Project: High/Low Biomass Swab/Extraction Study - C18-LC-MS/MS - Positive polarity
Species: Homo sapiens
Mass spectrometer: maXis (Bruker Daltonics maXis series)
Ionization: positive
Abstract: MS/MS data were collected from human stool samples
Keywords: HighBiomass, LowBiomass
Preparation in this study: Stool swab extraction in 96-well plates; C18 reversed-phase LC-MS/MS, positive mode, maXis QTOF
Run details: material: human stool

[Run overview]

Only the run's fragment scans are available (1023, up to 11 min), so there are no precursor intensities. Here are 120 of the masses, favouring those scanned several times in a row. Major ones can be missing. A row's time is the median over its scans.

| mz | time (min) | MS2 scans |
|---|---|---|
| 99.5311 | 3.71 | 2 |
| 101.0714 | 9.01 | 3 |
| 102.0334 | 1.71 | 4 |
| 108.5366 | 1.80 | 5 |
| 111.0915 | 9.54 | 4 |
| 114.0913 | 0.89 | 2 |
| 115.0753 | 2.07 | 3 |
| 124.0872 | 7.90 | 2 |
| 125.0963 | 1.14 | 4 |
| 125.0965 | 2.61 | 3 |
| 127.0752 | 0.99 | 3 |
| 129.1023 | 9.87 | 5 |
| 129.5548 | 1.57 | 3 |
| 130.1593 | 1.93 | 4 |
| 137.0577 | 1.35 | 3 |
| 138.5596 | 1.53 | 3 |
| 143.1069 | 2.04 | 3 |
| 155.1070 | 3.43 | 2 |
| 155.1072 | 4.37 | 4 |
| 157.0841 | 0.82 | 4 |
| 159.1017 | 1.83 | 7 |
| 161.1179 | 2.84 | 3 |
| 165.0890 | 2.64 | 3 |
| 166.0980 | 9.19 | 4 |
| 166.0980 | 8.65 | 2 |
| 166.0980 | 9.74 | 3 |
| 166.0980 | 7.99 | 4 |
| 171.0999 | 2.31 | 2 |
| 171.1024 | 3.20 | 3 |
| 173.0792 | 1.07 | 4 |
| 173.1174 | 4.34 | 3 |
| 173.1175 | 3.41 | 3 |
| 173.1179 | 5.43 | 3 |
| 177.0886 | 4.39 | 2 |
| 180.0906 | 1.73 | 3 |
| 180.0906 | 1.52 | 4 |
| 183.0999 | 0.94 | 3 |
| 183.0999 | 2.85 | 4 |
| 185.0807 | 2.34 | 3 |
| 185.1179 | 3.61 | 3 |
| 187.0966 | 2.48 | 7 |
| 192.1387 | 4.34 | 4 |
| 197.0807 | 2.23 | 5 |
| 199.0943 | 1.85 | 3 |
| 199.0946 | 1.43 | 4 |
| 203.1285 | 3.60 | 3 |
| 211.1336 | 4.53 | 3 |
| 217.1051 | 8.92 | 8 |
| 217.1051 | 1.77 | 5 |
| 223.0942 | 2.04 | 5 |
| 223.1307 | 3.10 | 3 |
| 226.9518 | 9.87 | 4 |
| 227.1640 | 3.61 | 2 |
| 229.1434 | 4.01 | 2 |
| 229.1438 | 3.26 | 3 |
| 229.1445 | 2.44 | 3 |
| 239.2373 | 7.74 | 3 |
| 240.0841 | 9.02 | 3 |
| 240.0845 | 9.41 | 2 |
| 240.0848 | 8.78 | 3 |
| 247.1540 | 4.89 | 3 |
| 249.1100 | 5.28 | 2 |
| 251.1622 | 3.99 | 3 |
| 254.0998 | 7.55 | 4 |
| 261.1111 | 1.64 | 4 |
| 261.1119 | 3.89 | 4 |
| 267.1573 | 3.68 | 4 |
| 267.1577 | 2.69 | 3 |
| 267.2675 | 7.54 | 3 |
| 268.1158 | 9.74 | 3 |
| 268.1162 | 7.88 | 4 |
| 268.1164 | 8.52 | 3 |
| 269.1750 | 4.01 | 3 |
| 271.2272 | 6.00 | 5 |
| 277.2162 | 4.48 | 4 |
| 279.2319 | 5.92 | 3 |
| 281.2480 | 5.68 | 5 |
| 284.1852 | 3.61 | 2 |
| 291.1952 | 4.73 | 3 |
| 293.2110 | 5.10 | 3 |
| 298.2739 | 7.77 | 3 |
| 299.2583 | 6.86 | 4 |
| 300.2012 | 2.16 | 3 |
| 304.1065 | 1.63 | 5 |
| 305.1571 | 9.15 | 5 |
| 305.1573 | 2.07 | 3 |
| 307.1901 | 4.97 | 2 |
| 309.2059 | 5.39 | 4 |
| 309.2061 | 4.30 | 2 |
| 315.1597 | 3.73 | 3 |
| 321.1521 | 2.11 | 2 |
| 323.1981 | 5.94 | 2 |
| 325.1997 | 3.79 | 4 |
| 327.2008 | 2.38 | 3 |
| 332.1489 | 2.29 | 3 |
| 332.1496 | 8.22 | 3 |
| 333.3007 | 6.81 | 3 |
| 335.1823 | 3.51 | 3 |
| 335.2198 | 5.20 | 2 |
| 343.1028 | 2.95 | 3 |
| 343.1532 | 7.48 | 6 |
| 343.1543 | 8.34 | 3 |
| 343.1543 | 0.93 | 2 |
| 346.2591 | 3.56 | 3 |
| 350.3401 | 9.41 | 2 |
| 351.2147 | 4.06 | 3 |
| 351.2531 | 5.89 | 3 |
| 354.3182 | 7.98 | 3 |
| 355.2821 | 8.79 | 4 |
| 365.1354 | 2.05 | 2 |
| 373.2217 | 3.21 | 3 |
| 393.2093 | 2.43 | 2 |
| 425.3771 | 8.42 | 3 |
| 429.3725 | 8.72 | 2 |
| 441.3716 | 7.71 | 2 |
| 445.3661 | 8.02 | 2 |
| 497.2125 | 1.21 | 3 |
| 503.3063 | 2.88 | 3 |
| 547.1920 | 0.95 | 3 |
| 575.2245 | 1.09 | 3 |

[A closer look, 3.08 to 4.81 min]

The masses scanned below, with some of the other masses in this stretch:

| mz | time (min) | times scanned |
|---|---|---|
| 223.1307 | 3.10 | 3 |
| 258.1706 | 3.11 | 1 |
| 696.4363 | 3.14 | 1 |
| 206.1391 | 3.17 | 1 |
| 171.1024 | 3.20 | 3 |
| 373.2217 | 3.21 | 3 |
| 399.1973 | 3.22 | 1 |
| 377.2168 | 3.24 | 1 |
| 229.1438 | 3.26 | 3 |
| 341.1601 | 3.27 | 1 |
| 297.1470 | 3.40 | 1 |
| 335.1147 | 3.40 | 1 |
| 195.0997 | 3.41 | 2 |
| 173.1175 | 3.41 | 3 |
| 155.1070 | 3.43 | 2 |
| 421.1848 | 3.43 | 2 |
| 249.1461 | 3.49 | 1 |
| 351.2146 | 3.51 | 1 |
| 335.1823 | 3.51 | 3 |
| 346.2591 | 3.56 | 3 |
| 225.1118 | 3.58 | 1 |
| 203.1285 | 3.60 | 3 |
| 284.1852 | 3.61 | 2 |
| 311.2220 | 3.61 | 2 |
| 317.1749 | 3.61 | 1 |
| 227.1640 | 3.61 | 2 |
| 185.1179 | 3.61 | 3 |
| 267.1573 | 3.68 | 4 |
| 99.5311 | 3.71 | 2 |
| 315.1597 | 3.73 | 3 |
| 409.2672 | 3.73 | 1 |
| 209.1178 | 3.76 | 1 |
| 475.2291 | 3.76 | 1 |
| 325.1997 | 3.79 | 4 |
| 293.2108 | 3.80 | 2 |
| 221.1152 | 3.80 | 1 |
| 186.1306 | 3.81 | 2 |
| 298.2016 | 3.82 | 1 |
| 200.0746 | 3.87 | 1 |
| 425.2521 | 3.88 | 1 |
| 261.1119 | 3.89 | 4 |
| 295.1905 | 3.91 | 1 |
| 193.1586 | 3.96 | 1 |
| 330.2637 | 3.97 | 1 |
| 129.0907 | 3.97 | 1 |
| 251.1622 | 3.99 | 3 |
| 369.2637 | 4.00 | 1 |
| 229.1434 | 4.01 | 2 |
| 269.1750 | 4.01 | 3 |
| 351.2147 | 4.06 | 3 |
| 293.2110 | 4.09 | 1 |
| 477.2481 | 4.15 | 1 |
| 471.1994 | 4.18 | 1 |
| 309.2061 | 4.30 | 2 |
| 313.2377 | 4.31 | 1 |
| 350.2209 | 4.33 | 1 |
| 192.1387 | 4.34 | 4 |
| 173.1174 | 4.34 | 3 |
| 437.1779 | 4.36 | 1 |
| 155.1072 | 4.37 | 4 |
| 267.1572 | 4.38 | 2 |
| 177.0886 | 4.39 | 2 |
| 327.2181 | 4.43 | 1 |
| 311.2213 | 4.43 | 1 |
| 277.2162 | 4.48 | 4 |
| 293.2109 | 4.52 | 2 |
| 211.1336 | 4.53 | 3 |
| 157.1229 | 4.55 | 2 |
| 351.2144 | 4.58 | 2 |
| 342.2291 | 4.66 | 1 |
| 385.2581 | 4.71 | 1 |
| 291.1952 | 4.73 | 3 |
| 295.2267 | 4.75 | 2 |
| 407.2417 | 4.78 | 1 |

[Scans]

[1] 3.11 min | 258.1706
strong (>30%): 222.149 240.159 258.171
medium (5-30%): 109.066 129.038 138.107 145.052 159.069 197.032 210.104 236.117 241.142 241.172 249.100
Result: Ion formula probably C13H24NO4+.

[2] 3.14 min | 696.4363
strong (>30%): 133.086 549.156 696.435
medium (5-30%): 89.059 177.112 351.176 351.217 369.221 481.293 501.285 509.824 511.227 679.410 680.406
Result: Ion formula probably C30H66NO16+. (p = 0.74).
Peaks:
  696.435 = C30H66NO16+ (precursor)
  680.406 = C29H62NO16+ (loss of CH4)
  679.410 = C30H63O16+ (loss of NH3)
  511.227 = C18H39O16+
  369.221 = C27H29O+
  351.217 = C20H31O5+
  351.176 = C26H23O+
  177.112 = C8H17O4+
  133.086 = C6H13O3+
  89.059 = C4H9O2+

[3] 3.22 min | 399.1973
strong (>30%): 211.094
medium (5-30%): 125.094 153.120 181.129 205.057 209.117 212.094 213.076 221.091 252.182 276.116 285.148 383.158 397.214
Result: Ion formula probably C18H32NaO8+. This ion alone may not settle the call. (p = 0.67).
Peaks:
  213.076 = C10H13O5+
  211.094 = C9H16NaO4+
  125.094 = C6H14NaO+

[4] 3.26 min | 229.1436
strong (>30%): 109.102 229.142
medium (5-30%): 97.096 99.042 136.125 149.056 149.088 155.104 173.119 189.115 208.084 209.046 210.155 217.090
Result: Ion formula probably C12H21O4+. This spectrum alone may not be enough to confirm it. Some main peaks are unassigned, so the spectrum may be mixed.

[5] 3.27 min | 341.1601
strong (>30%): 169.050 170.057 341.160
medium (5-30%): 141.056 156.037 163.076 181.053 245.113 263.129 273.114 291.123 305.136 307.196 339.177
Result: C17H25O7+; most likely C17H24O7 as [M+H]+. No structure assigned. (p = 0.82).
Peaks:
  341.160 = C17H25O7+ (precursor)
  305.136 = C17H21O5+ (loss of 2 H2O)
  291.123 = C16H19O5+
  273.114 = C16H17O4+
  263.129 = C15H19O4+ (loss of C2H6O3)
  169.050 = C8H9O4+
  163.076 = C10H11O2+
  141.056 = C7H9O3+

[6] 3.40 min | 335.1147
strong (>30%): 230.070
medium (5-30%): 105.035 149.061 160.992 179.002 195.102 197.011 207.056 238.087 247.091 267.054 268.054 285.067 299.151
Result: Precursor loses C5H8 to 267.054. No confident formula. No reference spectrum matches.

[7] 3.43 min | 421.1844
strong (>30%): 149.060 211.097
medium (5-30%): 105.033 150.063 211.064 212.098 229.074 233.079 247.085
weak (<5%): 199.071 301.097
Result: Tentatively 2-(2-Hydroxyethoxy)ethyl benzoate, O=C(OCCOCCO)c1ccccc1 (C11H14O4, [2M+H]+). (p = 0.67). Class: Benzene and substituted derivatives. This ion alone may not settle the call.
Peaks:
  233.079 = C13H13O4+
  211.097 = C11H15O4+
  149.060 = C9H9O2+
  105.033 = C7H5O+

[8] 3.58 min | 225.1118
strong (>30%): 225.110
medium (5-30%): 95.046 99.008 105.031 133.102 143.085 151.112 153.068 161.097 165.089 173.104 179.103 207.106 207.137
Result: The ion is C10H18NaO4+. This ion alone may not settle the call.

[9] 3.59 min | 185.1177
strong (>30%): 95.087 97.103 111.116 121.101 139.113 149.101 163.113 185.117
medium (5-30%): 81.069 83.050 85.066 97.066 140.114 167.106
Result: C10H17O3+; most likely C10H16O3 as [M+H]+. No structure assigned.

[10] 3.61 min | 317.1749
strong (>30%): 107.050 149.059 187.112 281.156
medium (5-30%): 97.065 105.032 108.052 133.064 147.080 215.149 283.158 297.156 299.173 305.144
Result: Ion formula probably C19H25O4+. (p = 0.75).
Peaks:
  281.156 = C19H21O2+ (loss of 2 H2O)
  187.112 = C13H15O+
  149.059 = C9H9O2+
  147.080 = C10H11O+
  133.064 = C9H9O+
  107.050 = C7H7O+
  105.032 = C7H5O+
  97.065 = C6H9O+

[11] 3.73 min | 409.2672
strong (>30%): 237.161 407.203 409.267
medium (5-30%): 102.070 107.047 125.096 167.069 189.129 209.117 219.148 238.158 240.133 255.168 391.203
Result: No confident formula. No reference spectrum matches.

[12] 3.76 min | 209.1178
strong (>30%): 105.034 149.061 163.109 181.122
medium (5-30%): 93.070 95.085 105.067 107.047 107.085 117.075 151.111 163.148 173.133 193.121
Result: The ion is C12H17O3+.

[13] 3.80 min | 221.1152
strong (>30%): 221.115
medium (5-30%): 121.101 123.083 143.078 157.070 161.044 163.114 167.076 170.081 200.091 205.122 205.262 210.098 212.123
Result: The ion is C11H18NaO3+. This ion alone may not settle the call. Some main peaks are unassigned, so the spectrum may be mixed.

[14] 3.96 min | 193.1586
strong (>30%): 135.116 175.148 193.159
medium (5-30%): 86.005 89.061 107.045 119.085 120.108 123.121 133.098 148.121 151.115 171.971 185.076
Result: The ion is C13H21O+. Some main peaks are unassigned, so the spectrum may be mixed.

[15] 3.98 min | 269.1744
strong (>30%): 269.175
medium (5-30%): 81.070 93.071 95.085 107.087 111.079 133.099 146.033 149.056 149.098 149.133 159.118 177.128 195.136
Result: Ion formula probably C15H25O4+.

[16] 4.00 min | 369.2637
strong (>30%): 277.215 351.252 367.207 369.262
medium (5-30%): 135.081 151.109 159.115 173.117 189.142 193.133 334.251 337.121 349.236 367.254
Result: Ion formula probably C21H37O5+.

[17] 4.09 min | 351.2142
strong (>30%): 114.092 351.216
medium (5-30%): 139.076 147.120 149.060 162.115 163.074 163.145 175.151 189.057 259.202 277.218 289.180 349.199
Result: No confident formula. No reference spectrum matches.

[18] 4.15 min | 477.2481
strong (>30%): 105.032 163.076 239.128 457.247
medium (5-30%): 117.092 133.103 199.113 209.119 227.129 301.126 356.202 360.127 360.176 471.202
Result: Ion formula probably C26H37O8+. This ion alone may not settle the call.

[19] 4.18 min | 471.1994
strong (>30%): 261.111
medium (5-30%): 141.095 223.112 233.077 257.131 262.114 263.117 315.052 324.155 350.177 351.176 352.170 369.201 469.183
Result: Ion formula probably C24H32NaO8+. (p = 0.59).
Peaks:
  369.201 = C21H30NaO4+
  351.176 = C17H28NaO6+
  233.077 = C11H14NaO4+
  223.112 = C16H15O+

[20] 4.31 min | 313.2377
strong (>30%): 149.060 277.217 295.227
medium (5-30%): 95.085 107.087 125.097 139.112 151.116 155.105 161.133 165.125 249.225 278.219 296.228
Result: Ion formula probably C18H33O4+. (p = 0.89).
Peaks:
  295.227 = C18H31O3+ (loss of H2O)
  277.217 = C18H29O2+ (loss of 2 H2O)
  161.133 = C12H17+
  149.060 = C9H9O2+
  139.112 = C9H15O+
  125.097 = C8H13O+
  107.087 = C8H11+
  95.085 = C7H11+

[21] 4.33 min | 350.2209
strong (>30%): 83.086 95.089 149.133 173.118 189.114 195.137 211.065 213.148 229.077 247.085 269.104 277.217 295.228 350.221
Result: By mass alone: 149.133 C11H17+, 83.086 C6H11+. No confident formula. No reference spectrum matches.

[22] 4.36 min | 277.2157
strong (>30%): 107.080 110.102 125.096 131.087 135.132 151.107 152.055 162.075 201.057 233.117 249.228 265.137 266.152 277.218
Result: Ion formula probably C18H29O2+. A better scan would help confirm this. Some main peaks are unassigned, so the spectrum may be mixed.

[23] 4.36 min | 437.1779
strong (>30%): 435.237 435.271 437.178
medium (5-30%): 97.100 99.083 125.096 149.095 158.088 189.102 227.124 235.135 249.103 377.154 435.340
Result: Precursor loses C2H4O2 to 377.154. By mass alone: 97.100 C7H13+. No confident formula. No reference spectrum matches.

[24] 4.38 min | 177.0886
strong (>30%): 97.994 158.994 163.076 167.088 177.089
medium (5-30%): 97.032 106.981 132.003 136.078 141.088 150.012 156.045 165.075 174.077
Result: The ion is C9H14NaO2+. This ion alone may not settle the call. Some main peaks are unassigned, so the spectrum may be mixed.

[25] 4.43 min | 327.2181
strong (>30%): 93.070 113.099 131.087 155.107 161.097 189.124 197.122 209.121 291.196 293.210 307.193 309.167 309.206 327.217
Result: Ion formula probably C18H31O5+. Some main peaks are unassigned, so the spectrum may be mixed.

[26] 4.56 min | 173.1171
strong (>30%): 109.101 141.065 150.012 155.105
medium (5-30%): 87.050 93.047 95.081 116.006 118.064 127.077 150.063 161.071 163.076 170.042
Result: C9H17O3+; most likely C9H16O3 as [M+H]+. No structure assigned. Some main peaks are unassigned, so the spectrum may be mixed.

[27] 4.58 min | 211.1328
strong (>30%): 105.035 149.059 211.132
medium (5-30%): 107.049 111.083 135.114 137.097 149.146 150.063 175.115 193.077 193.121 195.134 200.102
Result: Ion formula probably C12H19O3+. (p = 0.81).
Peaks:
  211.132 = C12H19O3+ (precursor)
  193.121 = C12H17O2+ (loss of H2O)
  149.059 = C9H9O2+
  137.097 = C9H13O+ (loss of C3H6O2)
  107.049 = C7H7O+
  105.035 = C7H5O+

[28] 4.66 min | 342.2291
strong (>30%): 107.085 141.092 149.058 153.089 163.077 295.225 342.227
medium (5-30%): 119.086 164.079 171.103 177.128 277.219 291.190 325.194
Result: Ion formula probably C18H32NO5+.

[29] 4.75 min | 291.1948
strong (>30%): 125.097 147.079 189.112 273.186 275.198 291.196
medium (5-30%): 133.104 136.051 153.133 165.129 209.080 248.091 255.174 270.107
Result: Ion formula probably C18H27O3+. Some main peaks are unassigned, so the spectrum may be mixed.

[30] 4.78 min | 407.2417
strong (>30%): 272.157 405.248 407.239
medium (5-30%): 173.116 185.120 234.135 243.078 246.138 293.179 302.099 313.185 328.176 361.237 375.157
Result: Ion formula probably C21H36NaO6+. This ion alone may not settle the call. Some main peaks are unassigned, so the spectrum may be mixed.

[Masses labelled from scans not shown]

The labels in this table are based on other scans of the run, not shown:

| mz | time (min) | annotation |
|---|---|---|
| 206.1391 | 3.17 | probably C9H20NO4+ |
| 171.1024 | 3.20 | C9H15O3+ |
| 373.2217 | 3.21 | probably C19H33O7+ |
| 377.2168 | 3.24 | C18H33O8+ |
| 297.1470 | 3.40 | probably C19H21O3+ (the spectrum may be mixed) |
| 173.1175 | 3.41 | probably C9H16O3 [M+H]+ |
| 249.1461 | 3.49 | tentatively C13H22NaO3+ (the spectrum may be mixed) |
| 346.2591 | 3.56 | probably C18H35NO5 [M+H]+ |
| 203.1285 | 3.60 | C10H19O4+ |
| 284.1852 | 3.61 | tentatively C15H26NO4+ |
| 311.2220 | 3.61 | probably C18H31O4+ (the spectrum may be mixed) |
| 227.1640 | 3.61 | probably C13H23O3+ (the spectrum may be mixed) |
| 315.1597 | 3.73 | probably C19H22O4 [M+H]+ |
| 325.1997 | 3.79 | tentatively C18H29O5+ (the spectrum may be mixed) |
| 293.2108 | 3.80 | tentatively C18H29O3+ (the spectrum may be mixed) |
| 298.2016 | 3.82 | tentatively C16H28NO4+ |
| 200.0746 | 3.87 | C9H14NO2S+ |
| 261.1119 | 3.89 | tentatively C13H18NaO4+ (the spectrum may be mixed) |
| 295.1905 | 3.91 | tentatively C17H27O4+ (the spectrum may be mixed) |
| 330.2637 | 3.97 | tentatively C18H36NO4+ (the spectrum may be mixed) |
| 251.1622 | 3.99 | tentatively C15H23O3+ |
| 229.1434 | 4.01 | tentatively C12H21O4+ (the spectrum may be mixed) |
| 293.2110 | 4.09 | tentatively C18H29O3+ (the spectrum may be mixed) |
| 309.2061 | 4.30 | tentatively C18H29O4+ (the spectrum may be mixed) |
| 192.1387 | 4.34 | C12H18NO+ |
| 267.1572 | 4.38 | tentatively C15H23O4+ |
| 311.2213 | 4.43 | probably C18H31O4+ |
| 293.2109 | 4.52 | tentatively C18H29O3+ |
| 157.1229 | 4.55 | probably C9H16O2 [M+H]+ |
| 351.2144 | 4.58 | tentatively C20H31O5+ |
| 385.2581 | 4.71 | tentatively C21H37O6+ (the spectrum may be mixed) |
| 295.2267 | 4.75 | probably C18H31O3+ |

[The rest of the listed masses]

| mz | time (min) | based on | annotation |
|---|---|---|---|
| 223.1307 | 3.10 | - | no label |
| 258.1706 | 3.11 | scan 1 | tentatively C13H24NO4+ |
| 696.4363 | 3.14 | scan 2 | tentatively C30H66NO16+ |
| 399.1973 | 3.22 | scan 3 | tentatively C18H32NaO8+ |
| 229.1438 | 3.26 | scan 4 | tentatively C12H21O4+ (the spectrum may be mixed) |
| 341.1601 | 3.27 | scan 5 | probably C17H24O7 [M+H]+ |
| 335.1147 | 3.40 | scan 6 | no label |
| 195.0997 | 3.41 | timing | probably [M+Na]+ of the molecule that gives 173.1175 (C9H16O3) |
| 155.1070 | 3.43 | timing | probably [M+H-H2O]+ of the molecule that gives 173.1175 (C9H16O3) |
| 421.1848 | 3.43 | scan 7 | tentatively 2-(2-Hydroxyethoxy)ethyl benzoate, C11H14O4 [2M+H]+, usually a lab contaminant |
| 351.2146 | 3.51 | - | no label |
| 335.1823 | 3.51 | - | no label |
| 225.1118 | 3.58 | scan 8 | probably C10H18NaO4+ |
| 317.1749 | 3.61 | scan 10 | tentatively C19H25O4+ |
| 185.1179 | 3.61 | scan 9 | probably C10H16O3 [M+H]+ |
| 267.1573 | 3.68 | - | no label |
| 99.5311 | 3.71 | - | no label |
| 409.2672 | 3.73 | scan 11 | no label |
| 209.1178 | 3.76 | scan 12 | probably C12H17O3+ |
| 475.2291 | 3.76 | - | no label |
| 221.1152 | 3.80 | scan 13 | probably C11H18NaO3+ (the spectrum may be mixed) |
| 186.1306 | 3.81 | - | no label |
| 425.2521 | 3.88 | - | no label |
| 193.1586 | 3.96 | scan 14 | probably C13H21O+ (the spectrum may be mixed) |
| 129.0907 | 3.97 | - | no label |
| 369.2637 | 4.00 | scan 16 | tentatively C21H37O5+ |
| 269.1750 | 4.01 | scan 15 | tentatively C15H25O4+ |
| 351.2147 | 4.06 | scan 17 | no label |
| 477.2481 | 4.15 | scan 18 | tentatively C26H37O8+ |
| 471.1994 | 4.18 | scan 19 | tentatively C24H32NaO8+ |
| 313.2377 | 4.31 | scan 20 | tentatively C18H33O4+ |
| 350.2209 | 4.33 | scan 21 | no label |
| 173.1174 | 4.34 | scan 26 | probably C9H16O3 [M+H]+ (the spectrum may be mixed) |
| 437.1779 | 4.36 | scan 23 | no label |
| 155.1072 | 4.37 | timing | probably [M+H-H2O]+ of the molecule that gives 173.1174 (C9H16O3) |
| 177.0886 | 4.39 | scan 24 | probably C9H14NaO2+ (the spectrum may be mixed) |
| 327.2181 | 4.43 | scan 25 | tentatively C18H31O5+ (the spectrum may be mixed) |
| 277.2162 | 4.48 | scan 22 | tentatively C18H29O2+ (the spectrum may be mixed) |
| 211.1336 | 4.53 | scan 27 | tentatively C12H19O3+ |
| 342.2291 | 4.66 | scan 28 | tentatively C18H32NO5+ |
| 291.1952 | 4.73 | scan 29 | tentatively C18H27O3+ (the spectrum may be mixed) |
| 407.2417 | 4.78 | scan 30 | tentatively C21H36NaO6+ (the spectrum may be mixed) |

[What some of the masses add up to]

- At 3.41 min, 3 masses probably come from one molecule, C9H16O3: 173.1175 [M+H]+, 195.0997 [M+Na]+ and 155.1070 [M+H-H2O]+.
- At 4.34 min, 2 masses probably come from one molecule, C9H16O3: 173.1174 [M+H]+ and 155.1072 [M+H-H2O]+.